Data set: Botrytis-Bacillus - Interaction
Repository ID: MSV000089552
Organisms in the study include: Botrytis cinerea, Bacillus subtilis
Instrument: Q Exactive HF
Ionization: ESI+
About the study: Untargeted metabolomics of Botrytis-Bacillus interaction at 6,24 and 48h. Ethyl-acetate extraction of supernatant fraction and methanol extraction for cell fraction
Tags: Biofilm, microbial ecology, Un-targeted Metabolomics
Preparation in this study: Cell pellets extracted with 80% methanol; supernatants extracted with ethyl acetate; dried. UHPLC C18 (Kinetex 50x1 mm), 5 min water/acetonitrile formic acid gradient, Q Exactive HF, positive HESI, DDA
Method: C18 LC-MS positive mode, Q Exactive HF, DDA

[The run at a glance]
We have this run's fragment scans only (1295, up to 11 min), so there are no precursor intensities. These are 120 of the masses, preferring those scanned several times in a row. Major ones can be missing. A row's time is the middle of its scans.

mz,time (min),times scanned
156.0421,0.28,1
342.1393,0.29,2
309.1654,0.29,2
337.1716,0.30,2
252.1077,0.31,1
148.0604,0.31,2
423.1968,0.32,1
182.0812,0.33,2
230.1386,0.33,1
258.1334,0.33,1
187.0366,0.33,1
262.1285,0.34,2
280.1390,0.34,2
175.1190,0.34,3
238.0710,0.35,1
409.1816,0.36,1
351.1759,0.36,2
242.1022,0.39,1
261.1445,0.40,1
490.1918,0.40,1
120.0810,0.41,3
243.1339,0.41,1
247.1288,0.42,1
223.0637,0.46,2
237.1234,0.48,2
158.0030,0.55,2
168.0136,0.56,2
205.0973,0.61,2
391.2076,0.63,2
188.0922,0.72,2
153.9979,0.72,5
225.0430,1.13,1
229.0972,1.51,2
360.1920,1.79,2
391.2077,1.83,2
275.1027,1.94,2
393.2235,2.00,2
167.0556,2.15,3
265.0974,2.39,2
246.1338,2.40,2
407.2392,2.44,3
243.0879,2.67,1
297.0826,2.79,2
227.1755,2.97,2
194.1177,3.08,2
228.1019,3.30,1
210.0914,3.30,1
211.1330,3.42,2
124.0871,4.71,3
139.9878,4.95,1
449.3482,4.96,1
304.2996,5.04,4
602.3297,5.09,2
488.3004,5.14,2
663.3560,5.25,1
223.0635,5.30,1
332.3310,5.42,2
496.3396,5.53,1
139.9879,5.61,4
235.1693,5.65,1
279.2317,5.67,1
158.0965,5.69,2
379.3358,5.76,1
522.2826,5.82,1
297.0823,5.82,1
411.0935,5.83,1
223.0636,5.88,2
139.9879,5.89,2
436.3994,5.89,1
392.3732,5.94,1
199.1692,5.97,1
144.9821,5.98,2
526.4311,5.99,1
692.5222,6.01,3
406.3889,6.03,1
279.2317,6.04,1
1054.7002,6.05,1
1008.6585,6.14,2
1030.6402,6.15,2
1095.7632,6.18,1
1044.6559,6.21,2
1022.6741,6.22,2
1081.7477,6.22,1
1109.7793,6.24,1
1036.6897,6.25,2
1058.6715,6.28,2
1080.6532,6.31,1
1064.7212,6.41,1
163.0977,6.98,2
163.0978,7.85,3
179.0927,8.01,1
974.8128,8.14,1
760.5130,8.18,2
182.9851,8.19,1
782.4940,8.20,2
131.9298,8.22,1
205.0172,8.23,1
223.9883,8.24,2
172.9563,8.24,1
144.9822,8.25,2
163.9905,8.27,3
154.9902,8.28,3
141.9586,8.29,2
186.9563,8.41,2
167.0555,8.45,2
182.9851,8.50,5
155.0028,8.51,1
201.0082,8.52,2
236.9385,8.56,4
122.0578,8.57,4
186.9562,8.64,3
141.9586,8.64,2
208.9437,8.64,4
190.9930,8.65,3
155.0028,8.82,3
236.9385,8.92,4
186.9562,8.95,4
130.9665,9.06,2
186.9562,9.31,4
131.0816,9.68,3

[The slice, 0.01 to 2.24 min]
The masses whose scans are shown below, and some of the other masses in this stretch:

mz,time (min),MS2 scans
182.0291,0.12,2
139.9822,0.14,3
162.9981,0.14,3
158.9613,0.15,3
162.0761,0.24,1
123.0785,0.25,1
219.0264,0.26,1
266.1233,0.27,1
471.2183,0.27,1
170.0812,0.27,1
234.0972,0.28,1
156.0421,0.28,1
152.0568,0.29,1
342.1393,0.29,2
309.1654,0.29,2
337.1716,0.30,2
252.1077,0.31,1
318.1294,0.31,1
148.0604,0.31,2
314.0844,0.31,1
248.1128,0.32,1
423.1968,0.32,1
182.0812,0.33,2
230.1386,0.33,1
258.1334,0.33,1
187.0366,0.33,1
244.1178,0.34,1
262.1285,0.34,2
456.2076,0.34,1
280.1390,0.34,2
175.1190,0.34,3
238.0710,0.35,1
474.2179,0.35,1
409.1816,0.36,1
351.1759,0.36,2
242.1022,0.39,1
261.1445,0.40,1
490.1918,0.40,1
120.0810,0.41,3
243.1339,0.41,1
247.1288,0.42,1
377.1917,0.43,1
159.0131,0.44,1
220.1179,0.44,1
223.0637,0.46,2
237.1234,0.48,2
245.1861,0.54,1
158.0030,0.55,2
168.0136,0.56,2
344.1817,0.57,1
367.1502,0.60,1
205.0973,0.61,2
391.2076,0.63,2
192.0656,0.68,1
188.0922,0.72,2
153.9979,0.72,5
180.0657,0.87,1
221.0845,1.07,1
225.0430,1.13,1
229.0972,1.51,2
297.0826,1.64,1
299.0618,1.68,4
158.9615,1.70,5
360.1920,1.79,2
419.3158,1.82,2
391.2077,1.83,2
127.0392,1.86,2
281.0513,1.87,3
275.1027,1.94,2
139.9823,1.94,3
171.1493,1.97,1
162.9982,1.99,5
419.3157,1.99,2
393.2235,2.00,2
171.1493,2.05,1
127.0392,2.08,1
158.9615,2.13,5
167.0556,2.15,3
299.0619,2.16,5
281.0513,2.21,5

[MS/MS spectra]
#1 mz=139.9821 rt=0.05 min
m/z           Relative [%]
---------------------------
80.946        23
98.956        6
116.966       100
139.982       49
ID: Reads as inorganic or metal-containing ion. Confidence 0.80.

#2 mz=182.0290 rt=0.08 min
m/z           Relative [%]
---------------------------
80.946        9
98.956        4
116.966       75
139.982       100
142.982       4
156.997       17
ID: Reads as inorganic or metal-containing ion. Confidence 0.80.

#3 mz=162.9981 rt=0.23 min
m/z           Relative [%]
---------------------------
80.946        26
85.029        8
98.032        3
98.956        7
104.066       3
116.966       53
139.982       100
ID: Reads as inorganic or metal-containing ion. A better scan would help confirm this. Confidence 0.78.

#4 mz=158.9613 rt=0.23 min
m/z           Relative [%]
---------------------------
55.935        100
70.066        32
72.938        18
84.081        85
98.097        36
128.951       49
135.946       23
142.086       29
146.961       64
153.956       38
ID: Reads as salt cluster ion. Confidence 0.96.

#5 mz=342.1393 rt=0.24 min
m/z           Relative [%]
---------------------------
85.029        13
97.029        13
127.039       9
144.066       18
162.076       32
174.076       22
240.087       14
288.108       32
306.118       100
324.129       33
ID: Likely formula C12H23NO10 ([M+H]+, ion C12H24NO10+). Confidence 0.99.
Fragment ions: 85.029 = C4H5O2+; 97.029 = C5H5O2+; 127.039 = C6H7O3+; 144.066 = C6H10NO3+; 162.076 = C6H12NO4+; 174.076 = C7H12NO4+; 240.087 = C11H14NO5+; 288.108 = C12H18NO7+; 324.129 = C12H22NO9+

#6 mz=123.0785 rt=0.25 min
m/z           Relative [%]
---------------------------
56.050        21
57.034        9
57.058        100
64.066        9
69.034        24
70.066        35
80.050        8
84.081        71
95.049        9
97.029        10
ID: Small ions: 80.050 C5H6N+, 70.066 C4H8N+. Possible markers: 70.066 (proline immonium).

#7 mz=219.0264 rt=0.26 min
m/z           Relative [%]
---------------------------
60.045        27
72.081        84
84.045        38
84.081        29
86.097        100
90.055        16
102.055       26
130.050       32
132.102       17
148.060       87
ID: Small ions: 130.050 C5H8NO3+, 102.055 C4H8NO2+, 90.055 C3H8NO2+, 84.045 C4H6NO+. Possible markers: 84.045 (glutamate or glutamine fragment).

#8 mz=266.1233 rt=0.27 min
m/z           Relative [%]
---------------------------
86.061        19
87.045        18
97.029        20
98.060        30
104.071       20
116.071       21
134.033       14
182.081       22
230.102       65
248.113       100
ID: Likely formula C10H19NO7 ([M+H]+, ion C10H20NO7+). Confidence 0.98. Class: Carboxylic acids and derivatives.
Possible structures for C10H19NO7 [M+H]+ (probability): 1-[(3-carboxypropyl)amino]-1-deoxy-fructofuranose, O=C(O)CCCNCC1(O)OC(CO)C(O)C1O: 30%; O=C(O)CCCNCC1(O)OCC(O)C(O)C1O: 9%; O=C(O)CCCNC1C(O)OC(CO)C(O)C1O: 6%; O=C(O)CCCNCC(=O)C(O)C(O)C(O)CO: 4%; O=C(O)CCCNCC1OC(O)(CO)C(O)C1O: 3%; not listed: 48%
Fragment ions: 86.061 = C4H8NO+; 87.045 = C4H7O2+; 97.029 = C5H5O2+; 98.060 = C5H8NO+; 104.071 = C4H10NO2+; 116.071 = C5H10NO2+; 182.081 = C9H12NO3+; 230.102 = C10H16NO5+; 248.113 = C10H18NO6+

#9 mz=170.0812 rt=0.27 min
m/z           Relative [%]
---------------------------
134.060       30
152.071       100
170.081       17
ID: Likely pyridoxine, Cc1ncc(CO)c(CO)c1O or a close isomer (C8H11NO3, [M+H]+). Confidence 0.85. Class: Pyridines and derivatives.
Possible structures for C8H11NO3 [M+H]+ (probability): pyridoxine, Cc1ncc(CO)c(CO)c1O: 46%; not listed: 54%
Fragment ions: 134.060 = C8H8NO+; 152.071 = C8H10NO2+; 170.081 = C8H12NO3+ (precursor)

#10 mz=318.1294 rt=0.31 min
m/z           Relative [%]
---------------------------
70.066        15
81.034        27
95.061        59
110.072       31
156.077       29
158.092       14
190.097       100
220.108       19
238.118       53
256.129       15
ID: Likely formula C12H19N3O7 ([M+H]+, ion C12H20N3O7+). Confidence 0.97. Class: Carboxylic acids and derivatives.
Possible structures for C12H19N3O7 [M+H]+ (probability): <small>D</small>-Fructose-<small>L</small>-histidine, O=C(O)C(Cc1cnc[nH]1)NCC(=O)C(O)C(O)C(O)CO: 20%; N-(1-Deoxy-1-fructosyl)histidine, O=C(O)C(Cc1c[nH]cn1)NCC1(O)OC(CO)C(O)C1O: 12%; O=C(O)C(Cc1cnc[nH]1)NCC1(O)OCC(O)C(O)C1O: 5%; not listed: 63%
Fragment ions: 70.066 = C4H8N+; 81.034 = C5H5O+; 95.061 = C5H7N2+; 110.072 = C5H8N3+; 156.077 = C6H10N3O2+; 158.092 = C6H12N3O2+; 190.097 = C10H12N3O+; 220.108 = C11H14N3O2+; 238.118 = C11H16N3O3+; 256.129 = C11H18N3O4+

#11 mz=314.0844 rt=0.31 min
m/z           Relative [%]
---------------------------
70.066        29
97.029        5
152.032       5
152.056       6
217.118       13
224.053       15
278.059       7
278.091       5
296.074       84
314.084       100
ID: Composition C11H17NNaO8+; not identified further. This ion alone may not settle the call. Confidence 0.97.
Fragment ions: 70.066 = C4H8N+; 97.029 = C5H5O2+; 152.032 = C5H7NNaO3+; 152.056 = C4H10NO5+; 224.053 = C8H11NNaO5+; 296.074 = C11H15NNaO7+; 314.084 = C11H17NNaO8+ (precursor)

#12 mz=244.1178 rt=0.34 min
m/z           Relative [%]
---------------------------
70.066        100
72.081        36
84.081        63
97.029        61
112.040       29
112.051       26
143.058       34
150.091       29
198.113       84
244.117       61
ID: Composition C11H18NO5+; not identified further. Confidence 0.98. Class: Carboxylic acids and derivatives.
Fragment ions: 70.066 = C4H8N+; 72.081 = C4H10N+; 84.081 = C5H10N+; 97.029 = C5H5O2+; 112.040 = C5H6NO2+; 150.091 = C9H12NO+; 198.113 = C10H16NO3+; 244.117 = C11H18NO5+ (precursor)

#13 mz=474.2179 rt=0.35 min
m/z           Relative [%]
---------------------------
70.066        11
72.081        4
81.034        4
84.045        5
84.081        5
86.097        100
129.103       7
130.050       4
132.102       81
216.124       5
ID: Composition C18H36NO13+; not identified further. This ion alone may not settle the call. Confidence 0.91.
Fragment ions: 70.066 = C4H8N+; 72.081 = C4H10N+; 81.034 = C5H5O+; 84.045 = C4H6NO+; 84.081 = C5H10N+; 86.097 = C5H12N+; 132.102 = C6H14NO2+; 216.124 = C10H18NO4+

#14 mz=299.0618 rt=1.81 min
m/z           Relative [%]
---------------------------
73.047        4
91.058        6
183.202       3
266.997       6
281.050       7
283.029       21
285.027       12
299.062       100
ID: Reads as metal adduct ion. Confidence 0.52.

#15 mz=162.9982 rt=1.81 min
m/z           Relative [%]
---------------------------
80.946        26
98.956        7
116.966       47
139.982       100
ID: Reads as inorganic or metal-containing ion. Confidence 0.80.

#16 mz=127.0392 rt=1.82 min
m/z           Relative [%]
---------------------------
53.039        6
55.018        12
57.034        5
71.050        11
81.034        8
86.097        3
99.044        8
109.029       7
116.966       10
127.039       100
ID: Neutral losses: H2O to 109.029, CO to 99.044, CH2O2 to 81.034, C2H2O3 to 53.039. Small ions: 109.029 C6H5O2+, 99.044 C5H7O2+, 81.034 C5H5O+, 71.050 C4H7O+, 55.018 C3H3O+.

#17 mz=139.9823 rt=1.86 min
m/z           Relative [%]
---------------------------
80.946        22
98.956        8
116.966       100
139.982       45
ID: Reads as inorganic or metal-containing ion. Confidence 0.80.

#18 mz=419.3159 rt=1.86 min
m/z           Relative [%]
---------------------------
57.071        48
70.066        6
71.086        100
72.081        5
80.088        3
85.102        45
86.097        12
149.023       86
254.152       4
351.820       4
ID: Small ions: 149.023 C8H5O3+, 86.097 C5H12N+, 85.102 C6H13+, 72.081 C4H10N+, 71.086 C5H11+, 70.066 C4H8N+. Possible markers: 149.023 (phthalate).

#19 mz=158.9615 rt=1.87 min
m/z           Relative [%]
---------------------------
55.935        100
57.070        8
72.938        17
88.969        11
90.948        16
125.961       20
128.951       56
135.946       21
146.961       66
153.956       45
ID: Reads as salt cluster ion. Confidence 0.80.

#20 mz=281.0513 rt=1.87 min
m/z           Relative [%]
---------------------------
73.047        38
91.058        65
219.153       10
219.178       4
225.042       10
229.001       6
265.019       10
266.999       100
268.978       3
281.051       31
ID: Reads as siloxane background ion. Confidence 0.95.

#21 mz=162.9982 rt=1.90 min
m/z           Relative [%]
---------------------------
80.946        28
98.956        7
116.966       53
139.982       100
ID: Reads as inorganic or metal-containing ion. Confidence 0.80.

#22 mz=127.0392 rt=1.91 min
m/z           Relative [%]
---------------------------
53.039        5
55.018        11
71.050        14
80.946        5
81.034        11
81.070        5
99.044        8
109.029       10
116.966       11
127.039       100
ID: Neutral losses: H2O to 109.029, CO to 99.044, CH2O2 to 81.034, C2H2O3 to 53.039. Small ions: 109.029 C6H5O2+, 99.044 C5H7O2+, 81.034 C5H5O+, 71.050 C4H7O+.

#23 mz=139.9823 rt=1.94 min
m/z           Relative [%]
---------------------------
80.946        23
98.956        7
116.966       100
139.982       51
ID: Reads as inorganic or metal-containing ion. Confidence 0.80.

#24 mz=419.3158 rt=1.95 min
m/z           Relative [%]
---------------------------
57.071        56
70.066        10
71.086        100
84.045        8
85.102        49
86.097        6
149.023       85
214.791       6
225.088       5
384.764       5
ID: Small ions: 149.023 C8H5O3+, 86.097 C5H12N+, 85.102 C6H13+, 84.045 C4H6NO+, 71.086 C5H11+. Possible markers: 149.023 (phthalate).

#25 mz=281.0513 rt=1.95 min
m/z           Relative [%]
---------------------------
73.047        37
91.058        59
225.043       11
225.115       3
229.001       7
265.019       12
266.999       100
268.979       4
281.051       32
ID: Reads as siloxane background ion. Confidence 0.95.

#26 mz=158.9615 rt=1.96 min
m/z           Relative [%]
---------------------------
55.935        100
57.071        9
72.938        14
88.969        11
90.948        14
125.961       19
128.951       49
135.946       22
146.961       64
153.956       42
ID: Reads as salt cluster ion. Confidence 0.80.

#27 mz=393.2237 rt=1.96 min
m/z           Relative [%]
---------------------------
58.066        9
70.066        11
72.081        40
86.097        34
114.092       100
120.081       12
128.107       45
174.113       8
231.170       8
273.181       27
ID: Likely formula C17H32N2O8 ([M+H]+, ion C17H33N2O8+). Confidence 0.84.
Fragment ions: 58.066 = C3H8N+; 70.066 = C4H8N+; 72.081 = C4H10N+; 86.097 = C5H12N+; 114.092 = C6H12NO+; 120.081 = C8H10N+; 128.107 = C7H14NO+; 174.113 = C8H16NO3+; 231.170 = C11H23N2O3+; 273.181 = C13H25N2O4+

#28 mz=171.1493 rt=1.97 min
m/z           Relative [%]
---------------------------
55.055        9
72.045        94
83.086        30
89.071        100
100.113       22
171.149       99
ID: Likely formula C9H18N2O ([M+H]+, ion C9H19N2O+). Confidence 0.90.
Possible structures for C9H18N2O [M+H]+ (probability): 3-Cyclohexyl-1,1-dimethylurea, CN(C)C(=O)NC1CCCCC1: 28%; not listed: 72%
Fragment ions: 55.055 = C4H7+; 72.045 = C3H6NO+; 83.086 = C6H11+; 89.071 = C3H9N2O+; 100.113 = C6H14N+; 171.149 = C9H19N2O+ (precursor)

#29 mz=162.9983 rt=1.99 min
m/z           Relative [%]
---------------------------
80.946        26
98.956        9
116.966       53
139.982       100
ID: Reads as inorganic or metal-containing ion. Confidence 0.80.

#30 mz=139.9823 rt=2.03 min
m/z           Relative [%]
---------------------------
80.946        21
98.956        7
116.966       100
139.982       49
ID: Reads as inorganic or metal-containing ion. Confidence 0.80.

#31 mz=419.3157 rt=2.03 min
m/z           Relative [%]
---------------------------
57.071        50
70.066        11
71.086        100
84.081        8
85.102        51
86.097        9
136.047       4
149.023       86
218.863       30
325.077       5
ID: Small ions: 86.097 C5H12N+, 85.102 C6H13+, 84.081 C5H10N+, 71.086 C5H11+, 70.066 C4H8N+.

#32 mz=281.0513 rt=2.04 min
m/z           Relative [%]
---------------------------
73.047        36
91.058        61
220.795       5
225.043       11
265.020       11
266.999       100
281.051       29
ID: Reads as siloxane background ion. Confidence 0.95.

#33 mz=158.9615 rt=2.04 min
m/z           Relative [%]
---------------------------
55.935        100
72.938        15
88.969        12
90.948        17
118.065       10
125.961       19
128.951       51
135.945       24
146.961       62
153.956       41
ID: Reads as salt cluster ion. Confidence 0.80.

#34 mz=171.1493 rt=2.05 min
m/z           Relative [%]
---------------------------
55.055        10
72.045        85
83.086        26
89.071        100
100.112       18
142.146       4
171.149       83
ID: Likely formula C9H18N2O ([M+H]+, ion C9H19N2O+). Confidence 0.89.
Possible structures for C9H18N2O [M+H]+ (probability): 3-Cyclohexyl-1,1-dimethylurea, CN(C)C(=O)NC1CCCCC1: 28%; not listed: 72%
Fragment ions: 55.055 = C4H7+; 72.045 = C3H6NO+; 83.086 = C6H11+; 89.071 = C3H9N2O+; 100.112 = C6H14N+; 171.149 = C9H19N2O+ (precursor)

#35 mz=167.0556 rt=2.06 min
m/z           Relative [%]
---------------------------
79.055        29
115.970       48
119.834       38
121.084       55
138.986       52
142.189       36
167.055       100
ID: Reads as inorganic or metal-containing ion. A better scan would help confirm this. Confidence 0.78.

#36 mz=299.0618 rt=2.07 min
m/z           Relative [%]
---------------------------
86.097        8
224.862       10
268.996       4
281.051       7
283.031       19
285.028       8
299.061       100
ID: Reads as metal adduct ion. Confidence 0.50.

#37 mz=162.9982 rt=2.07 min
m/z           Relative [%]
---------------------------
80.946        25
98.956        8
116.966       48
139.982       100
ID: Reads as inorganic or metal-containing ion. Confidence 0.80.

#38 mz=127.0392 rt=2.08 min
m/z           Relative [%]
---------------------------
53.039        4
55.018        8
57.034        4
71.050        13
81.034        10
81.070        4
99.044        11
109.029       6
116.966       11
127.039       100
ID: Neutral losses: H2O to 109.029, CO to 99.044, CH2O2 to 81.034, C2H2O3 to 53.039. Small ions: 109.029 C6H5O2+, 99.044 C5H7O2+, 81.034 C5H5O+, 71.050 C4H7O+, 55.018 C3H3O+, 53.039 C4H5+.

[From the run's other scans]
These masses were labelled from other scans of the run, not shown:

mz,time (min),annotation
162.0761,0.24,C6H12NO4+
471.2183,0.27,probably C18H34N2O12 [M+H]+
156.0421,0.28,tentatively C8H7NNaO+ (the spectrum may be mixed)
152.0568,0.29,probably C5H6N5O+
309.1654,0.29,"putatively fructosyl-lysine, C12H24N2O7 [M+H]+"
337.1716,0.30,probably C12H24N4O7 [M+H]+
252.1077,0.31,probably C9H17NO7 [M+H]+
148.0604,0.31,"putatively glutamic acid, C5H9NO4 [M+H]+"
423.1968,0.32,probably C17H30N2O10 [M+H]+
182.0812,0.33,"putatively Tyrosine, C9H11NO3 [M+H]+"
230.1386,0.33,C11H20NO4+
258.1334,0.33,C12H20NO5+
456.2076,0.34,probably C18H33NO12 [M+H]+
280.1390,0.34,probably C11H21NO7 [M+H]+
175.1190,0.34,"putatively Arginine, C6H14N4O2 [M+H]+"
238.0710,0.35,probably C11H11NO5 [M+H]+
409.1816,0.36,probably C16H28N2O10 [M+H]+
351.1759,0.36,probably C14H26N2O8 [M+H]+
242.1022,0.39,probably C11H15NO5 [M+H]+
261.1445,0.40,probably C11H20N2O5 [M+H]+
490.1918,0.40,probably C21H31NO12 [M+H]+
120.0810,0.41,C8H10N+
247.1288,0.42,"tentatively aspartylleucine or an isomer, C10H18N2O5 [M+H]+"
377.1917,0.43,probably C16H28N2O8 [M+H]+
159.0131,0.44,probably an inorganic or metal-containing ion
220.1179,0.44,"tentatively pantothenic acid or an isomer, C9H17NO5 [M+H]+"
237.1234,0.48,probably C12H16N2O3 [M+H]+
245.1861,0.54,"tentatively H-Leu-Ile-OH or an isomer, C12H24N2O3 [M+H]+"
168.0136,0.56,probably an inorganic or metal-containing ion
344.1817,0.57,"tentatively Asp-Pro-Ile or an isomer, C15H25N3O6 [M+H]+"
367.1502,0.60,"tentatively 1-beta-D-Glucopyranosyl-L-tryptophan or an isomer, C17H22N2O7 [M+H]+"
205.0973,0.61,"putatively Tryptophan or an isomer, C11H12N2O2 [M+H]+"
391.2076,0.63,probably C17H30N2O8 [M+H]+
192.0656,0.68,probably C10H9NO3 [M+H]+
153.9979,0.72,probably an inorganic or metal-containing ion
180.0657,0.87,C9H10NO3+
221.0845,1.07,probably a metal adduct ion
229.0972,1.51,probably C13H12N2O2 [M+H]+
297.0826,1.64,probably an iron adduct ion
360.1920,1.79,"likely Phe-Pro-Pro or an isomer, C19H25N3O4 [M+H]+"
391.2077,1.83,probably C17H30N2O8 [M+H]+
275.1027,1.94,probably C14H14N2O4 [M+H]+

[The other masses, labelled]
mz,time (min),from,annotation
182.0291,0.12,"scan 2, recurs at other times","probably an inorganic or metal-containing ion (perhaps background, or a peak's tail)"
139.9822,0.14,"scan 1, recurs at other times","probably an inorganic or metal-containing ion (perhaps background, or a peak's tail)"
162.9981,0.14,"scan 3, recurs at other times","probably an inorganic or metal-containing ion (perhaps background, or a peak's tail)"
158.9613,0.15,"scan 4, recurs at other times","probably a salt cluster ion (perhaps background, or a peak's tail)"
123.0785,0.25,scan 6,no label
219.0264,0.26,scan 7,no label
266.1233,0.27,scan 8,probably C10H19NO7 [M+H]+
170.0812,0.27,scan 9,"likely pyridoxine or an isomer, C8H11NO3 [M+H]+"
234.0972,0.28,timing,probably [M+H-H2O]+ of the molecule that gives 252.1077 (C9H17NO7)
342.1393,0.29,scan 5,probably C12H23NO10 [M+H]+
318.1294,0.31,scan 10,probably C12H19N3O7 [M+H]+
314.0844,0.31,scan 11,probably C11H17NNaO8+
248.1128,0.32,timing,probably [M+H-H2O]+ of the molecule that gives 266.1233 (C10H19NO7)
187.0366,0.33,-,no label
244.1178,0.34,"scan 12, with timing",probably [M+H-2H2O]+ of the molecule that gives 280.1390 (C11H21NO7)
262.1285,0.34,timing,probably [M+H-H2O]+ of the molecule that gives 280.1390 (C11H21NO7)
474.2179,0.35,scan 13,probably C18H36NO13+
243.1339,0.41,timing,probably [M+H-H2O]+ of the molecule that gives 261.1445 (C11H20N2O5)
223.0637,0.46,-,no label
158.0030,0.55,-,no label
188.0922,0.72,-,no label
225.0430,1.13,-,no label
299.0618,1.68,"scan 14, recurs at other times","probably a metal adduct ion (perhaps background, or a peak's tail)"
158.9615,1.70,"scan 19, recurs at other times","probably a salt cluster ion (perhaps background, or a peak's tail)"
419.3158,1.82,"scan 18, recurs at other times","no label (perhaps background, or a peak's tail)"
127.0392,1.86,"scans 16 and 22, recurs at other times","no label (perhaps background, or a peak's tail)"
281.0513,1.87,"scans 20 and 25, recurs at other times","probably a siloxane background ion (perhaps background, or a peak's tail)"
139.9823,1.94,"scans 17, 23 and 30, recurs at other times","probably an inorganic or metal-containing ion (perhaps background, or a peak's tail)"
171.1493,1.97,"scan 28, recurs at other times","probably C9H18N2O [M+H]+ (perhaps background, or a peak's tail)"
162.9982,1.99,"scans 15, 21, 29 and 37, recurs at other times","probably an inorganic or metal-containing ion (perhaps background, or a peak's tail)"
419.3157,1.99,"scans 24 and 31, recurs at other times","no label (perhaps background, or a peak's tail)"
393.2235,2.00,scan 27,probably C17H32N2O8 [M+H]+
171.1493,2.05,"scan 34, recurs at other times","probably C9H18N2O [M+H]+ (perhaps background, or a peak's tail)"
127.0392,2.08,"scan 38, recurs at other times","no label (perhaps background, or a peak's tail)"
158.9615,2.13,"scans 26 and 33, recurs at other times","probably a salt cluster ion (perhaps background, or a peak's tail)"
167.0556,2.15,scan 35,probably an inorganic or metal-containing ion
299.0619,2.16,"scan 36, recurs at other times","probably a metal adduct ion (perhaps background, or a peak's tail)"
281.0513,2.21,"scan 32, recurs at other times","probably a siloxane background ion (perhaps background, or a peak's tail)"

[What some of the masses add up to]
- At 0.27 min, 2 masses probably come from one molecule, C10H19NO7: 266.1233 [M+H]+ and 248.1128 [M+H-H2O]+.
- At 0.31 min, 2 masses probably come from one molecule, C9H17NO7: 252.1077 [M+H]+ and 234.0972 [M+H-H2O]+.
- At 0.34 min, 3 masses probably come from one molecule, C11H21NO7: 280.1390 [M+H]+, 262.1285 [M+H-H2O]+ and 244.1178 [M+H-2H2O]+.
- At 0.40 min, 2 masses probably come from one molecule, C11H20N2O5: 261.1445 [M+H]+ and 243.1339 [M+H-H2O]+.